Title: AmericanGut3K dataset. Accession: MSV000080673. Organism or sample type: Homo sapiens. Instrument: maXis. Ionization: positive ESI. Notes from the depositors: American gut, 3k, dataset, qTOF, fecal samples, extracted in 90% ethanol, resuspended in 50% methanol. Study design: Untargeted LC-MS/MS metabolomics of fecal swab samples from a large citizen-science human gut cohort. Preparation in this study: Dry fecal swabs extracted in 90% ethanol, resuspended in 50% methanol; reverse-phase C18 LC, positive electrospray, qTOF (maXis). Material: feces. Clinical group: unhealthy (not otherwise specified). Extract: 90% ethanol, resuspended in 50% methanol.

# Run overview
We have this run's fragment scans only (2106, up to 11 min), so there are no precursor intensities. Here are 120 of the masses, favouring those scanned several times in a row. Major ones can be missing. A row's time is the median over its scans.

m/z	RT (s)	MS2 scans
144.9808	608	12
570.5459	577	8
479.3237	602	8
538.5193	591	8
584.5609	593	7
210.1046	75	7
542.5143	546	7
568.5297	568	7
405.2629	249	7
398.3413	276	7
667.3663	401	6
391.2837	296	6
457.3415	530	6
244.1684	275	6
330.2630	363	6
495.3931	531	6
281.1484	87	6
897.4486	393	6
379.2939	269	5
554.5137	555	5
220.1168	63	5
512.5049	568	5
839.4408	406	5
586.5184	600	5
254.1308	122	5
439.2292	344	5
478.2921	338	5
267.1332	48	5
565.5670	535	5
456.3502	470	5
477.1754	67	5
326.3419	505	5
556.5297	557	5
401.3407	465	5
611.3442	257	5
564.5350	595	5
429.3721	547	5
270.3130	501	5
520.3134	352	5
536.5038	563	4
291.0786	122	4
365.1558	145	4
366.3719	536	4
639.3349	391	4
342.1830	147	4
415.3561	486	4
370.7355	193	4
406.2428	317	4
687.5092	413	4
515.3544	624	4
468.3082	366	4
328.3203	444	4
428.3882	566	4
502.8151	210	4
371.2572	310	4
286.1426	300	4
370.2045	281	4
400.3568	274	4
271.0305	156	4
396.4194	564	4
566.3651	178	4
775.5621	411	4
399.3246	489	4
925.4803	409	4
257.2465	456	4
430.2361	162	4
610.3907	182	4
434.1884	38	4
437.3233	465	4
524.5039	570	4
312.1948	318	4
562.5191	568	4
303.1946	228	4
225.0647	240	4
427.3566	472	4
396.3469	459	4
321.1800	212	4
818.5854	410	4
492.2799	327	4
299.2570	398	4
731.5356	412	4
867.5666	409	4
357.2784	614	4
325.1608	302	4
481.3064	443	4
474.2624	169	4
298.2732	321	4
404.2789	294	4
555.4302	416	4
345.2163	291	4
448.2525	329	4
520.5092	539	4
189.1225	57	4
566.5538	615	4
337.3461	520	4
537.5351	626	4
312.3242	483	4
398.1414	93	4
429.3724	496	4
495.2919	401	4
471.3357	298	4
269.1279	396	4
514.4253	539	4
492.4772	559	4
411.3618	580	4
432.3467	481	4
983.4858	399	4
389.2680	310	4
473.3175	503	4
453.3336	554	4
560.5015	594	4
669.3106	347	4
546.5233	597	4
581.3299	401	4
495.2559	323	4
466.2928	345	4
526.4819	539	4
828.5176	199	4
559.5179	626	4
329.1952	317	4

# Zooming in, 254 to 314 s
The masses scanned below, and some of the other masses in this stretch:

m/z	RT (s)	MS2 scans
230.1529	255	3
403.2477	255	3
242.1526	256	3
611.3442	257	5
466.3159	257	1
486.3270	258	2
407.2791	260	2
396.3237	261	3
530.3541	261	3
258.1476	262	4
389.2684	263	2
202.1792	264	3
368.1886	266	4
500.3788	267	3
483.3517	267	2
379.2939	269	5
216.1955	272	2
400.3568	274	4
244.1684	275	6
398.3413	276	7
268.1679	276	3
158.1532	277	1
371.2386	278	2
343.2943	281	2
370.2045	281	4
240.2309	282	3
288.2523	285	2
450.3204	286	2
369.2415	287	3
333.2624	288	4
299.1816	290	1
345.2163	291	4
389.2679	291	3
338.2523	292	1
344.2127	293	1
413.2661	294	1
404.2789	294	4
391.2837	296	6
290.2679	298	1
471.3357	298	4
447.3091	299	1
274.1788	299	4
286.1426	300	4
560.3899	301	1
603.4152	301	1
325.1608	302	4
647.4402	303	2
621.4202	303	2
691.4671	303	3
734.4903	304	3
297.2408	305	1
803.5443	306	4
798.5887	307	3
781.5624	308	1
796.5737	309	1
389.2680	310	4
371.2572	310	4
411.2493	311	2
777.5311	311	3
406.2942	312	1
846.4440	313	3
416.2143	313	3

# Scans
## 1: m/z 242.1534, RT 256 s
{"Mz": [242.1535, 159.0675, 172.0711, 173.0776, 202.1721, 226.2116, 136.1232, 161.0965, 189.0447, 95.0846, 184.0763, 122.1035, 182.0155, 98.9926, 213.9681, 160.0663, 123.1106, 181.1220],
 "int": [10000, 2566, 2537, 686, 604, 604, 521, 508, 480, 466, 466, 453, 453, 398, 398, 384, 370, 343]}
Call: The ion is C16H20NO+.

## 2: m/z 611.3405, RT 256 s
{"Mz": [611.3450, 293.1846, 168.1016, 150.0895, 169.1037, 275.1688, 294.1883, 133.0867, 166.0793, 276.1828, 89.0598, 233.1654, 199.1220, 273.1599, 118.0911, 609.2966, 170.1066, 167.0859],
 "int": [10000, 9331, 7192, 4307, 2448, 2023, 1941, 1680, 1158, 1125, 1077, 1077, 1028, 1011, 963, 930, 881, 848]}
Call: C33H47N4O7+; most likely C33H46N4O7 as [M+H]+. No structure assigned. Estimated probability 0.79. Class: Tetrapyrroles and derivatives. A better scan would help confirm this.
Fragment ions: 150.0895 = C9H12NO+; 168.1016 = C9H14NO2+; 199.1220 = C13H15N2+; 275.1688 = C11H23N4O4+; 293.1846 = C16H25N2O3+; 611.3450 = C33H47N4O7+ precursor

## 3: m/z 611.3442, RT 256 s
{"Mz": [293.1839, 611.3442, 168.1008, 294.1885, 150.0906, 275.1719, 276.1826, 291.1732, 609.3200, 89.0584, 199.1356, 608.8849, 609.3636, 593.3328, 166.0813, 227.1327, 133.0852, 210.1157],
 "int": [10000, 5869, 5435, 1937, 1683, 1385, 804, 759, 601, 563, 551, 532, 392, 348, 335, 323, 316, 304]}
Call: C33H47N4O7+; most likely C33H46N4O7 as [M+H]+. No structure assigned. A better scan would help confirm this. Estimated probability 0.79.
Fragment ions: 150.0906 = C9H12NO+; 168.1008 = C9H14NO2+; 275.1719 = C16H23N2O2+; 291.1732 = C21H23O+; 293.1839 = C16H25N2O3+; 611.3442 = C33H47N4O7+ precursor

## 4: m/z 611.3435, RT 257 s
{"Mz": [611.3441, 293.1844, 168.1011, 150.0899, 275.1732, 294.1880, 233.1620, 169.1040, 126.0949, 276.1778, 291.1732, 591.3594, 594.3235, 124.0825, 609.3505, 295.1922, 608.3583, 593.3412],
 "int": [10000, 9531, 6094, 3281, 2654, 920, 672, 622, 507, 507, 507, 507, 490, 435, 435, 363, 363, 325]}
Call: C33H47N4O7+; most likely C33H46N4O7 as [M+H]+. No structure assigned. Estimated probability 0.80. Class: Tetrapyrroles and derivatives.
Fragment ions: 150.0899 = C9H12NO+; 168.1011 = C9H14NO2+; 233.1620 = C14H21N2O+; 275.1732 = C16H23N2O2+; 291.1732 = C21H23O+; 293.1844 = C16H25N2O3+; 611.3441 = C33H47N4O7+ precursor

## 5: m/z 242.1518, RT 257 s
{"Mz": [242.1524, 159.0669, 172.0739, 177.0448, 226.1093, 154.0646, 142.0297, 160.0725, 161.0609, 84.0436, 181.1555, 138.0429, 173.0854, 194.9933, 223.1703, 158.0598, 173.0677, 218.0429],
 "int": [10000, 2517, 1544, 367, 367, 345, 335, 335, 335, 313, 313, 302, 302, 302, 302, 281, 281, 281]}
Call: Ion formula probably C16H20NO+. Estimated probability 0.80. Class: Quinolines and derivatives.
Fragment ions: 84.0436 = C4H6NO+ (loss of C12H14); 154.0646 = C11H8N+ (loss of C5H12O); 158.0598 = C10H8NO+ (loss of C6H12); 172.0739 = C11H10NO+ (loss of C5H10); 242.1524 = C16H20NO+ precursor

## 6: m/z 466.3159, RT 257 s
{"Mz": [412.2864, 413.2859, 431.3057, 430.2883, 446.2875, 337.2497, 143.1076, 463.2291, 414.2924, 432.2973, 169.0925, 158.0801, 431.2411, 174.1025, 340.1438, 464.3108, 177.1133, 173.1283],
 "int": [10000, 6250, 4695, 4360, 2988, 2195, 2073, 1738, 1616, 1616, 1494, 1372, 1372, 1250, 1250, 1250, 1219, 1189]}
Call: The ion is C26H44NO6+.

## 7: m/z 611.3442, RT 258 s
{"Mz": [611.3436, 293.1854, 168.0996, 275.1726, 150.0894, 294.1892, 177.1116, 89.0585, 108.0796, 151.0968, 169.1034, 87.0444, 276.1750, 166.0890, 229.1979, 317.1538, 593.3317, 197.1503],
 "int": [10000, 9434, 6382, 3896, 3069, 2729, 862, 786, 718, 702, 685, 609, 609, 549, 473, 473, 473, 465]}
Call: C33H47N4O7+; most likely C33H46N4O7 as [M+H]+. No structure assigned. Estimated probability 0.79.
Fragment ions: 87.0444 = C4H7O2+; 108.0796 = C7H10N+; 150.0894 = C9H12NO+; 151.0968 = C7H11N4+; 275.1726 = C16H23N2O2+; 317.1538 = C22H21O2+; 593.3317 = C33H45N4O6+ (loss of H2O); 611.3436 = C33H47N4O7+ precursor

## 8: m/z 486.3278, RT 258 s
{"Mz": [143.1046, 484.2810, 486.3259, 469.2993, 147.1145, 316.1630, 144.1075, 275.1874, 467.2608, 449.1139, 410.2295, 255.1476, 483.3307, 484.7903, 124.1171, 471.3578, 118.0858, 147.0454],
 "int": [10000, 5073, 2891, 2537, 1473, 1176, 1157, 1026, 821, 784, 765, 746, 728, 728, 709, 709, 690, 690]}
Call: Tentatively CCCCCC(=O)OCCOCCOCCOCCOCCOCCOCCOCCO (C22H44O10, [M+NH4]+). A better scan would help confirm this. Estimated probability 0.55.
Ranked candidates for C22H44O10 [M+NH4]+: CCCCCC(=O)OCCOCCOCCOCCOCCOCCOCCOCCO, p=55%; not listed, p=45%
Fragment ions: 143.1046 = C8H15O2+; 147.1145 = C11H15+; 469.2993 = C22H45O10+ (loss of NH3); 486.3259 = C22H48NO10+ precursor

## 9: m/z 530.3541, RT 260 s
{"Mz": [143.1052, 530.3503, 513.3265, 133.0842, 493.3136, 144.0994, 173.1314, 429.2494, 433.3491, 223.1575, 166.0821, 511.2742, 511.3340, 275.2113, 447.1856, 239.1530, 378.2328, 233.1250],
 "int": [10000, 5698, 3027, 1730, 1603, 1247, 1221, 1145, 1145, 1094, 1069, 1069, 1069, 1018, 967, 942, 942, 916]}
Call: Tentatively CCCCCC(=O)OCCOCCOCCOCCOCCOCCOCCOCCOCCO (C24H48O11, [M+NH4]+). A better scan would help confirm this. Estimated probability 0.65.
Ranked candidates for C24H48O11 [M+NH4]+: CCCCCC(=O)OCCOCCOCCOCCOCCOCCOCCOCCOCCO, p=65%; not listed, p=35%
Fragment ions: 133.0842 = C6H13O3+; 143.1052 = C8H15O2+; 173.1314 = C13H17+; 513.3265 = C24H49O11+ (loss of NH3); 530.3503 = C24H52NO11+ precursor

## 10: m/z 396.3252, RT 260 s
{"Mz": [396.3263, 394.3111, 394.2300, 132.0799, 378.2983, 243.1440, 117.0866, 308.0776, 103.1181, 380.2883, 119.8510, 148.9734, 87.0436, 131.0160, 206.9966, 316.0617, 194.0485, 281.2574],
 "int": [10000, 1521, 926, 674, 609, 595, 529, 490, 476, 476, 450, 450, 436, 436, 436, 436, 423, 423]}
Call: The ion is C27H42NO+. A better scan would help confirm this.

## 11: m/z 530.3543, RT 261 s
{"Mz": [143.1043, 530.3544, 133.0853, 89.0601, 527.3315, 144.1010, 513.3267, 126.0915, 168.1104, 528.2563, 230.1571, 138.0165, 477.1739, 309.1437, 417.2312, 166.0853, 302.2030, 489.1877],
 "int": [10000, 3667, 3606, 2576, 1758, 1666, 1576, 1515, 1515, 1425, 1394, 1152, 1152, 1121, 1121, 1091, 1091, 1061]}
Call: Tentatively CCCCCC(=O)OCCOCCOCCOCCOCCOCCOCCOCCOCCO (C24H48O11, [M+NH4]+). A better scan would help confirm this. Estimated probability 0.64.
Ranked candidates for C24H48O11 [M+NH4]+: CCCCCC(=O)OCCOCCOCCOCCOCCOCCOCCOCCOCCO, p=64%; not listed, p=36%
Fragment ions: 89.0601 = C4H9O2+; 133.0853 = C6H13O3+; 143.1043 = C8H15O2+; 166.0853 = C9H12NO2+; 417.2312 = C17H37O11+ (loss of C7H15N); 513.3267 = C24H49O11+ (loss of NH3); 530.3544 = C24H52NO11+ precursor

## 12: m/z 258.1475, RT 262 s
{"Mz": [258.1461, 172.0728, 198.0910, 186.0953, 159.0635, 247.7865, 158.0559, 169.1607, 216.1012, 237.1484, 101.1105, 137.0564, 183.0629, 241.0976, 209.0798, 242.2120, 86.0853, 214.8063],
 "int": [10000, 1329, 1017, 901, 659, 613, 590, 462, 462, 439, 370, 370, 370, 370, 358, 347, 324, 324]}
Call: C16H20NO2+; most likely C16H19NO2 as [M+H]+. No structure assigned.

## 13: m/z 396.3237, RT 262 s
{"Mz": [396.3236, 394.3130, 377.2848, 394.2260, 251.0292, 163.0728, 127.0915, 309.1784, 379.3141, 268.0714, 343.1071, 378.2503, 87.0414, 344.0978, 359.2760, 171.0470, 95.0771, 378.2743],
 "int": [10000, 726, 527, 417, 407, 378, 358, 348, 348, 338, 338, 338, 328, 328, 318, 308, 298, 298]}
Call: Ion formula probably C27H42NO+. A better scan would help confirm this.

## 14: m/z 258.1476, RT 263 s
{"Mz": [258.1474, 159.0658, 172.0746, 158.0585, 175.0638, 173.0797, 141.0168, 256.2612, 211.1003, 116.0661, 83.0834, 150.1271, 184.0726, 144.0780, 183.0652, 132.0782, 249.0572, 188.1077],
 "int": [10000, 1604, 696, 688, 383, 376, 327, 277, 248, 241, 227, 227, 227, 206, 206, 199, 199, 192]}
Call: C16H20NO2+; most likely C16H19NO2 as [M+H]+. No structure assigned.

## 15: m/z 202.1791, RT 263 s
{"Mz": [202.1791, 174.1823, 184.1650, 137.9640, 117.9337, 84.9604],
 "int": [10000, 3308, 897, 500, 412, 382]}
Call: The ion is C11H24NO2+. A better scan would help confirm this.

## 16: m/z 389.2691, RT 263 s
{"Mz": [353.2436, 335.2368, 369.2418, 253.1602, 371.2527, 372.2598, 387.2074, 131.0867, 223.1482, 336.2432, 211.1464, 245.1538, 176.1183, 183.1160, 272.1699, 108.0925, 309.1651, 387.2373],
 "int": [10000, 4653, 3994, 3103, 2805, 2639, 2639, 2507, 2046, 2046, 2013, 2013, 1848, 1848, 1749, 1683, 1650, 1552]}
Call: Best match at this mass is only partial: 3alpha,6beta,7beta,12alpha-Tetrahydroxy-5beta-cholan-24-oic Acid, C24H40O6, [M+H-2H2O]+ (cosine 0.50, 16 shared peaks). Ranked ion formulas (unconfirmed): C24H37O4+, score 0.39. Mass differences fit 3 H2O to 335.2368.

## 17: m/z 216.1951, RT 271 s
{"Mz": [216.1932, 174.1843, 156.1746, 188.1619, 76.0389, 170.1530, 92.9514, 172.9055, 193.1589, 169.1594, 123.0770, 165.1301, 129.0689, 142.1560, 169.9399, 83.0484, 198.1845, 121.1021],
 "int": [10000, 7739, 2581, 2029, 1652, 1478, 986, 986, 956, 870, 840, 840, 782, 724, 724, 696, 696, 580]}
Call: The ion is C12H26NO2+. Estimated probability 0.94.
Fragment ions: 76.0389 = C2H6NO2+ (loss of C10H20); 83.0484 = C5H7O+; 156.1746 = C10H22N+ (loss of C2H4O2); 170.1530 = C10H20NO+ (loss of C2H6O); 174.1843 = C10H24NO+ (loss of C2H2O); 188.1619 = C10H22NO2+ (loss of C2H4); 198.1845 = C12H24NO+ (loss of H2O); 216.1932 = C12H26NO2+ precursor

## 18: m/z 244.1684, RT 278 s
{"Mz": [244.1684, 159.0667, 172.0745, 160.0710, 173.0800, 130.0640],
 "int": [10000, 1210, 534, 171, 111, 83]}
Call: [M+H]+ of C16H21NO: HHQ, CCCCCCCc1cc(=O)c2ccccc2[nH]1. Estimated probability 1.00.
Ranked candidates for C16H21NO [M+H]+: HHQ, CCCCCCCc1cc(=O)c2ccccc2[nH]1, p=100%; not listed, p=0%
Fragment ions: 130.0640 = C9H8N+ (loss of C7H14O); 172.0745 = C11H10NO+ from *CCc1cc(=O)c2ccccc2[nH]1; 244.1684 = C16H22NO+ precursor

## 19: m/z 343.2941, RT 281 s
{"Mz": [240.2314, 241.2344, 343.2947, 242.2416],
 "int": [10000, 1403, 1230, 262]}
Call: The ion is C19H39N2O3+. Estimated probability 1.00. Class: Carboxylic acids and derivatives.
Fragment ions: 240.2314 = C15H30NO+ (loss of C4H9NO2); 343.2947 = C19H39N2O3+ precursor

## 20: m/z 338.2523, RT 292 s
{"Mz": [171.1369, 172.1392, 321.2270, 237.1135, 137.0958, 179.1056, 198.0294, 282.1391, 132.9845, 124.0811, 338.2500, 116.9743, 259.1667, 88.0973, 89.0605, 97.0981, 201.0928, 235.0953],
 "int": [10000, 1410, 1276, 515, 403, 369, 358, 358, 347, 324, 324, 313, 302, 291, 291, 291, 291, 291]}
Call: The ion is C16H36NO6+. This ion alone may not settle the call. Estimated probability 0.95.
Fragment ions: 137.0958 = C9H13O+; 171.1369 = C10H19O2+; 321.2270 = C16H33O6+ (loss of NH3); 338.2500 = C16H36NO6+ precursor

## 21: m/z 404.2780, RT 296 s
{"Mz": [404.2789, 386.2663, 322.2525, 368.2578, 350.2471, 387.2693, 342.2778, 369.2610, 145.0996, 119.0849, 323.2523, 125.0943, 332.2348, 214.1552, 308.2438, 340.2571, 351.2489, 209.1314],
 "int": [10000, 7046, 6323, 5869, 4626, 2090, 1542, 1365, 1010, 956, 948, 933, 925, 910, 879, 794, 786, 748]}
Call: The ion is C24H38NO4+. Estimated probability 1.00. Class: Steroids and steroid derivatives.
Fragment ions: 119.0849 = C9H11+; 125.0943 = C8H13O+; 145.0996 = C11H13+; 209.1314 = C16H17+; 322.2525 = C23H32N+; 332.2348 = C24H30N+; 342.2778 = C23H36NO+ (loss of CH2O3); 350.2471 = C24H32NO+ (loss of 3 H2O); 368.2578 = C24H34NO2+ (loss of 2 H2O); 386.2663 = C24H36NO3+ (loss of H2O); 404.2789 = C24H38NO4+ precursor

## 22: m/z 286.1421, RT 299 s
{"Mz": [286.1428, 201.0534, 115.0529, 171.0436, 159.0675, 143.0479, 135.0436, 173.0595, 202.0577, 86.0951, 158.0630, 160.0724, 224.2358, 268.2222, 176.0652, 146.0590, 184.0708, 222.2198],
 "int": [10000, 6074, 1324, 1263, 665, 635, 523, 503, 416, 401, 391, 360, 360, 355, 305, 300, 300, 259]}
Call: Formula C17H19NO3, ion [M+H]+. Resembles Piperine (O=C(C=CC=Cc1ccc2c(c1)OCO2)N1CCCCC1) but not peak for peak; possibly an isomer. Class: Alkaloids and derivatives.
Fragment ions: 86.0951 = C5H12N+; 115.0529 = C9H7+ (loss of C8H13NO3); 135.0436 = C8H7O2+ (loss of C9H13NO); 143.0479 = C10H7O+ (loss of C7H13NO2); 171.0436 = C11H7O2+ (loss of C6H13NO); 173.0595 = C11H9O2+ (loss of C6H11NO); 201.0534 = C12H9O3+ (loss of C5H11N); 286.1428 = C17H20NO3+ precursor

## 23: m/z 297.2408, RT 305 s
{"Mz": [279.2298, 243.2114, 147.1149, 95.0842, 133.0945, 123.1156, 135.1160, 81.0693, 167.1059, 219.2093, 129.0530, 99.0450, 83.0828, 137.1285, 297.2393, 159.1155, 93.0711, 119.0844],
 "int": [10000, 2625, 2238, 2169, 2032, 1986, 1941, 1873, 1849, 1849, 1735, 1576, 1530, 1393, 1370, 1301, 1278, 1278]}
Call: The ion is C18H33O3+. Estimated probability 0.99.
Fragment ions: 81.0693 = C6H9+; 95.0842 = C7H11+; 119.0844 = C9H11+; 123.1156 = C9H15+ (loss of C9H18O3); 129.0530 = C6H9O3+ (loss of C12H24); 135.1160 = C10H15+ (loss of C8H18O3); 147.1149 = C11H15+; 159.1155 = C12H15+; 167.1059 = C10H15O2+ (loss of C8H18O); 219.2093 = C16H27+ (loss of C2H6O3); 279.2298 = C18H31O2+ (loss of H2O); 297.2393 = C18H33O3+ precursor

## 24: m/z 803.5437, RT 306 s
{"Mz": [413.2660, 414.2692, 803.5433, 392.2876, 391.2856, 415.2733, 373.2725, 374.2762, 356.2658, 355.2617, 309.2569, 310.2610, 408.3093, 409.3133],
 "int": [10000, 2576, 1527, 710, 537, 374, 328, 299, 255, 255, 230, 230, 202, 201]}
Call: The ion is C48H76NaO8+. Estimated probability 1.00. Class: Steroids and steroid derivatives.

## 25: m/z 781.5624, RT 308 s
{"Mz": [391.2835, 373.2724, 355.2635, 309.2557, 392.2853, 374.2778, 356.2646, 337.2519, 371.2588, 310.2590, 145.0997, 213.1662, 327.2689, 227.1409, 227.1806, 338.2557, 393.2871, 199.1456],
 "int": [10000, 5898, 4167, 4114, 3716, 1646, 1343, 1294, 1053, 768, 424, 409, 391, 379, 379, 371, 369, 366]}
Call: The ion is C48H77O8+. Estimated probability 1.00. Class: Steroids and steroid derivatives.
Fragment ions: 145.0997 = C11H13+; 309.2557 = C23H33+; 337.2519 = C24H33O+; 355.2635 = C24H35O2+; 373.2724 = C24H37O3+; 391.2835 = C24H39O4+

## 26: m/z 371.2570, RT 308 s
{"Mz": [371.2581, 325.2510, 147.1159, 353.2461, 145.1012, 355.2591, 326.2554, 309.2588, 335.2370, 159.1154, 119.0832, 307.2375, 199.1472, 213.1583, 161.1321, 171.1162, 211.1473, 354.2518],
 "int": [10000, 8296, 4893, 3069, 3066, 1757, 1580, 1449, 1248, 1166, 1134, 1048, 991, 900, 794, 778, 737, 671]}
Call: The ion is C24H35O3+. Possibly formed in the source. Estimated probability 1.00.
Fragment ions: 145.1012 = C11H13+; 147.1159 = C11H15+; 159.1154 = C12H15+; 161.1321 = C12H17+; 171.1162 = C13H15+; 199.1472 = C15H19+ (loss of C9H16O3); 211.1473 = C16H19+ (loss of C8H16O3); 307.2375 = C23H31+ (loss of CH2O2 + H2O); 325.2510 = C23H33O+ (loss of CH2O2); 335.2370 = C24H31O+ (loss of 2 H2O); 353.2461 = C24H33O2+ (loss of H2O); 371.2581 = C24H35O3+ precursor

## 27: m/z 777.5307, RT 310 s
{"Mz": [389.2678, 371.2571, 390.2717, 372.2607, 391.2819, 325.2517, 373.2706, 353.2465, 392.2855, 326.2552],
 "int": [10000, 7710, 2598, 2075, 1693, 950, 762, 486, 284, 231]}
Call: The ion is C48H73O8+. Estimated probability 1.00. Class: Steroids and steroid derivatives.
Fragment ions: 325.2517 = C23H33O+; 353.2465 = C24H33O2+; 371.2571 = C24H35O3+; 373.2706 = C24H37O3+; 389.2678 = C24H37O4+; 391.2819 = C24H39O4+

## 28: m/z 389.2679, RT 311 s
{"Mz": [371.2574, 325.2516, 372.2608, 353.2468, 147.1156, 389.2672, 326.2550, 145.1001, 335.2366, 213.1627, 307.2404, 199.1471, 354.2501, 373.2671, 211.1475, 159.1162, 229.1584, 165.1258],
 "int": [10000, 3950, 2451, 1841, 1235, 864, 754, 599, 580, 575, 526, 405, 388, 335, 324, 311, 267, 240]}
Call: The ion is C24H37O4+. Estimated probability 1.00. Class: Steroids and steroid derivatives.
Fragment ions: 145.1001 = C11H13+; 147.1156 = C11H15+; 199.1471 = C15H19+ (loss of C9H18O4); 213.1627 = C16H21+ (loss of C8H16O4); 307.2404 = C23H31+; 325.2516 = C23H33O+ (loss of CH2O2 + H2O); 335.2366 = C24H31O+ (loss of 3 H2O); 353.2468 = C24H33O2+ (loss of 2 H2O); 371.2574 = C24H35O3+ (loss of H2O); 389.2672 = C24H37O4+ precursor

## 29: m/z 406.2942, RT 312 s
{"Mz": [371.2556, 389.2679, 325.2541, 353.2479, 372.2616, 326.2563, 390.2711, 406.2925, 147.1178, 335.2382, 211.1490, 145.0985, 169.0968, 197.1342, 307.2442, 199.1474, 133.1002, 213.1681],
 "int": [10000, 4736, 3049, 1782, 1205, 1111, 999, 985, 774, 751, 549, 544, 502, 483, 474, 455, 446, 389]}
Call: C24H40NO4+; most likely C24H36O4 as [M+NH4]+. No structure assigned. Estimated probability 0.97. Class: Steroids and steroid derivatives.
Ranked candidates for C24H36O4 [M+NH4]+: 3,12-Diketocholanic acid, CC(CCC(=O)O)C1CCC2C3CCC4CC(=O)CCC4(C)C3CC(=O)C12C, p=40%; 3,7-Diketocholanic acid, CC(CCC(=O)O)C1CCC2C3C(=O)CC4CC(=O)CCC4(C)C3CCC12C, p=3%; not listed, p=57%
Fragment ions: 133.1002 = C10H13+; 199.1474 = C15H19+; 353.2479 = C24H33O2+ (loss of 2 H2O + NH3); 371.2556 = C24H35O3+ (loss of H2O + NH3); 389.2679 = C24H37O4+ (loss of NH3); 406.2925 = C24H40NO4+ precursor

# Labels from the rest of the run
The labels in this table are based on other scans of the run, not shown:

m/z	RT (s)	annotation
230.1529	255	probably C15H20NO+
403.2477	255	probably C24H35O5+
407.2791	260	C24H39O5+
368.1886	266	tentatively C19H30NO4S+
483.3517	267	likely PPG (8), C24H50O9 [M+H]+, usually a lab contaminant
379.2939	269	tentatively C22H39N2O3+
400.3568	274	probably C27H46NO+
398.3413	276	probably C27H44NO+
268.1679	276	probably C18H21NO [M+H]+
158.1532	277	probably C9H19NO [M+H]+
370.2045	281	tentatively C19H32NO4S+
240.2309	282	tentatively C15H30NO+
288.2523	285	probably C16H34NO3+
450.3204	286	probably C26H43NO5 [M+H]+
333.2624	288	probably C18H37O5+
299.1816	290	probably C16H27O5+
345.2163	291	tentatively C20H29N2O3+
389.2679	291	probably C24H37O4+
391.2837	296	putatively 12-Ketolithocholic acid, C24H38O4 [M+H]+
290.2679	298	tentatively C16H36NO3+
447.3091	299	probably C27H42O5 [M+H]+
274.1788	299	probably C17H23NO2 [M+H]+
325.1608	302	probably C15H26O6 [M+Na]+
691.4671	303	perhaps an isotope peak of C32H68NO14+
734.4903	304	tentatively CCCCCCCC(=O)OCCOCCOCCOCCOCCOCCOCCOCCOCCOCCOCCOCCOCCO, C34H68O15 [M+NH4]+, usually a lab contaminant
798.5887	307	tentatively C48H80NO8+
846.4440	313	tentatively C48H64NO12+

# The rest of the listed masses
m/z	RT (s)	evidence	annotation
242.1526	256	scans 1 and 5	probably C16H20NO+
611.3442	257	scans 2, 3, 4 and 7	probably C33H46N4O7 [M+H]+
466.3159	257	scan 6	probably C26H44NO6+
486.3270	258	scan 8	tentatively CCCCCC(=O)OCCOCCOCCOCCOCCOCCOCCOCCO, C22H44O10 [M+NH4]+, usually a lab contaminant
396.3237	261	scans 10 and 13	probably C27H42NO+
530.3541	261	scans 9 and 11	tentatively CCCCCC(=O)OCCOCCOCCOCCOCCOCCOCCOCCOCCO, C24H48O11 [M+NH4]+, usually a lab contaminant
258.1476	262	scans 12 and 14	probably C16H19NO2 [M+H]+
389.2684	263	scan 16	unknown
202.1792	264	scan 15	probably C11H24NO2+
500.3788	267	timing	probably [M+NH4]+ of the molecule that gives 483.3517 (likely PPG (8)), usually a lab contaminant
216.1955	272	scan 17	C12H26NO2+
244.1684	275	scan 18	HHQ, C16H21NO [M+H]+
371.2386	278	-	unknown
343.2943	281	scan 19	C19H39N2O3+
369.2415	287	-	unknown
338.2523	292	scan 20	probably C16H36NO6+
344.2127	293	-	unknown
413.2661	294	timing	probably [M+Na]+ of the molecule that gives 391.2837 (putatively 12-Ketolithocholic acid)
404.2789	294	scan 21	C24H38NO4+
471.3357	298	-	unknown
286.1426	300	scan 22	tentatively Piperine or an isomer, C17H19NO3 [M+H]+
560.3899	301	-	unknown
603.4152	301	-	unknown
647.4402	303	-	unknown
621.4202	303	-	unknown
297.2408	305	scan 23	C18H33O3+
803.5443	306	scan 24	C48H76NaO8+
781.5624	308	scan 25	C48H77O8+
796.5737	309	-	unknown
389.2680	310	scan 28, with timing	probably [M+H]+ of the molecule that gives 406.2942 (C24H36O4)
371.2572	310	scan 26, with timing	probably [M+H-H2O]+ of the molecule that gives 406.2942 (C24H36O4)
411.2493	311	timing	probably [M+Na]+ of the molecule that gives 406.2942 (C24H36O4)
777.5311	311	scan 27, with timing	probably [2M+H]+ of the molecule that gives 406.2942 (C24H36O4)
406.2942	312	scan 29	probably C24H36O4 [M+NH4]+
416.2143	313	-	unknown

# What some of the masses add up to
- At 267 s, 2 masses probably come from one molecule, likely PPG (8) (C24H50O9), usually a lab contaminant: 483.3517 [M+H]+ and 500.3788 [M+NH4]+.
- At 296 s, 2 masses probably come from one molecule, putatively 12-Ketolithocholic acid (C24H38O4): 391.2837 [M+H]+ and 413.2661 [M+Na]+.
- At 312 s, 5 masses probably come from one molecule, C24H36O4: 406.2942 [M+NH4]+, 389.2680 [M+H]+, 411.2493 [M+Na]+, 371.2572 [M+H-H2O]+ and 777.5311 [2M+H]+.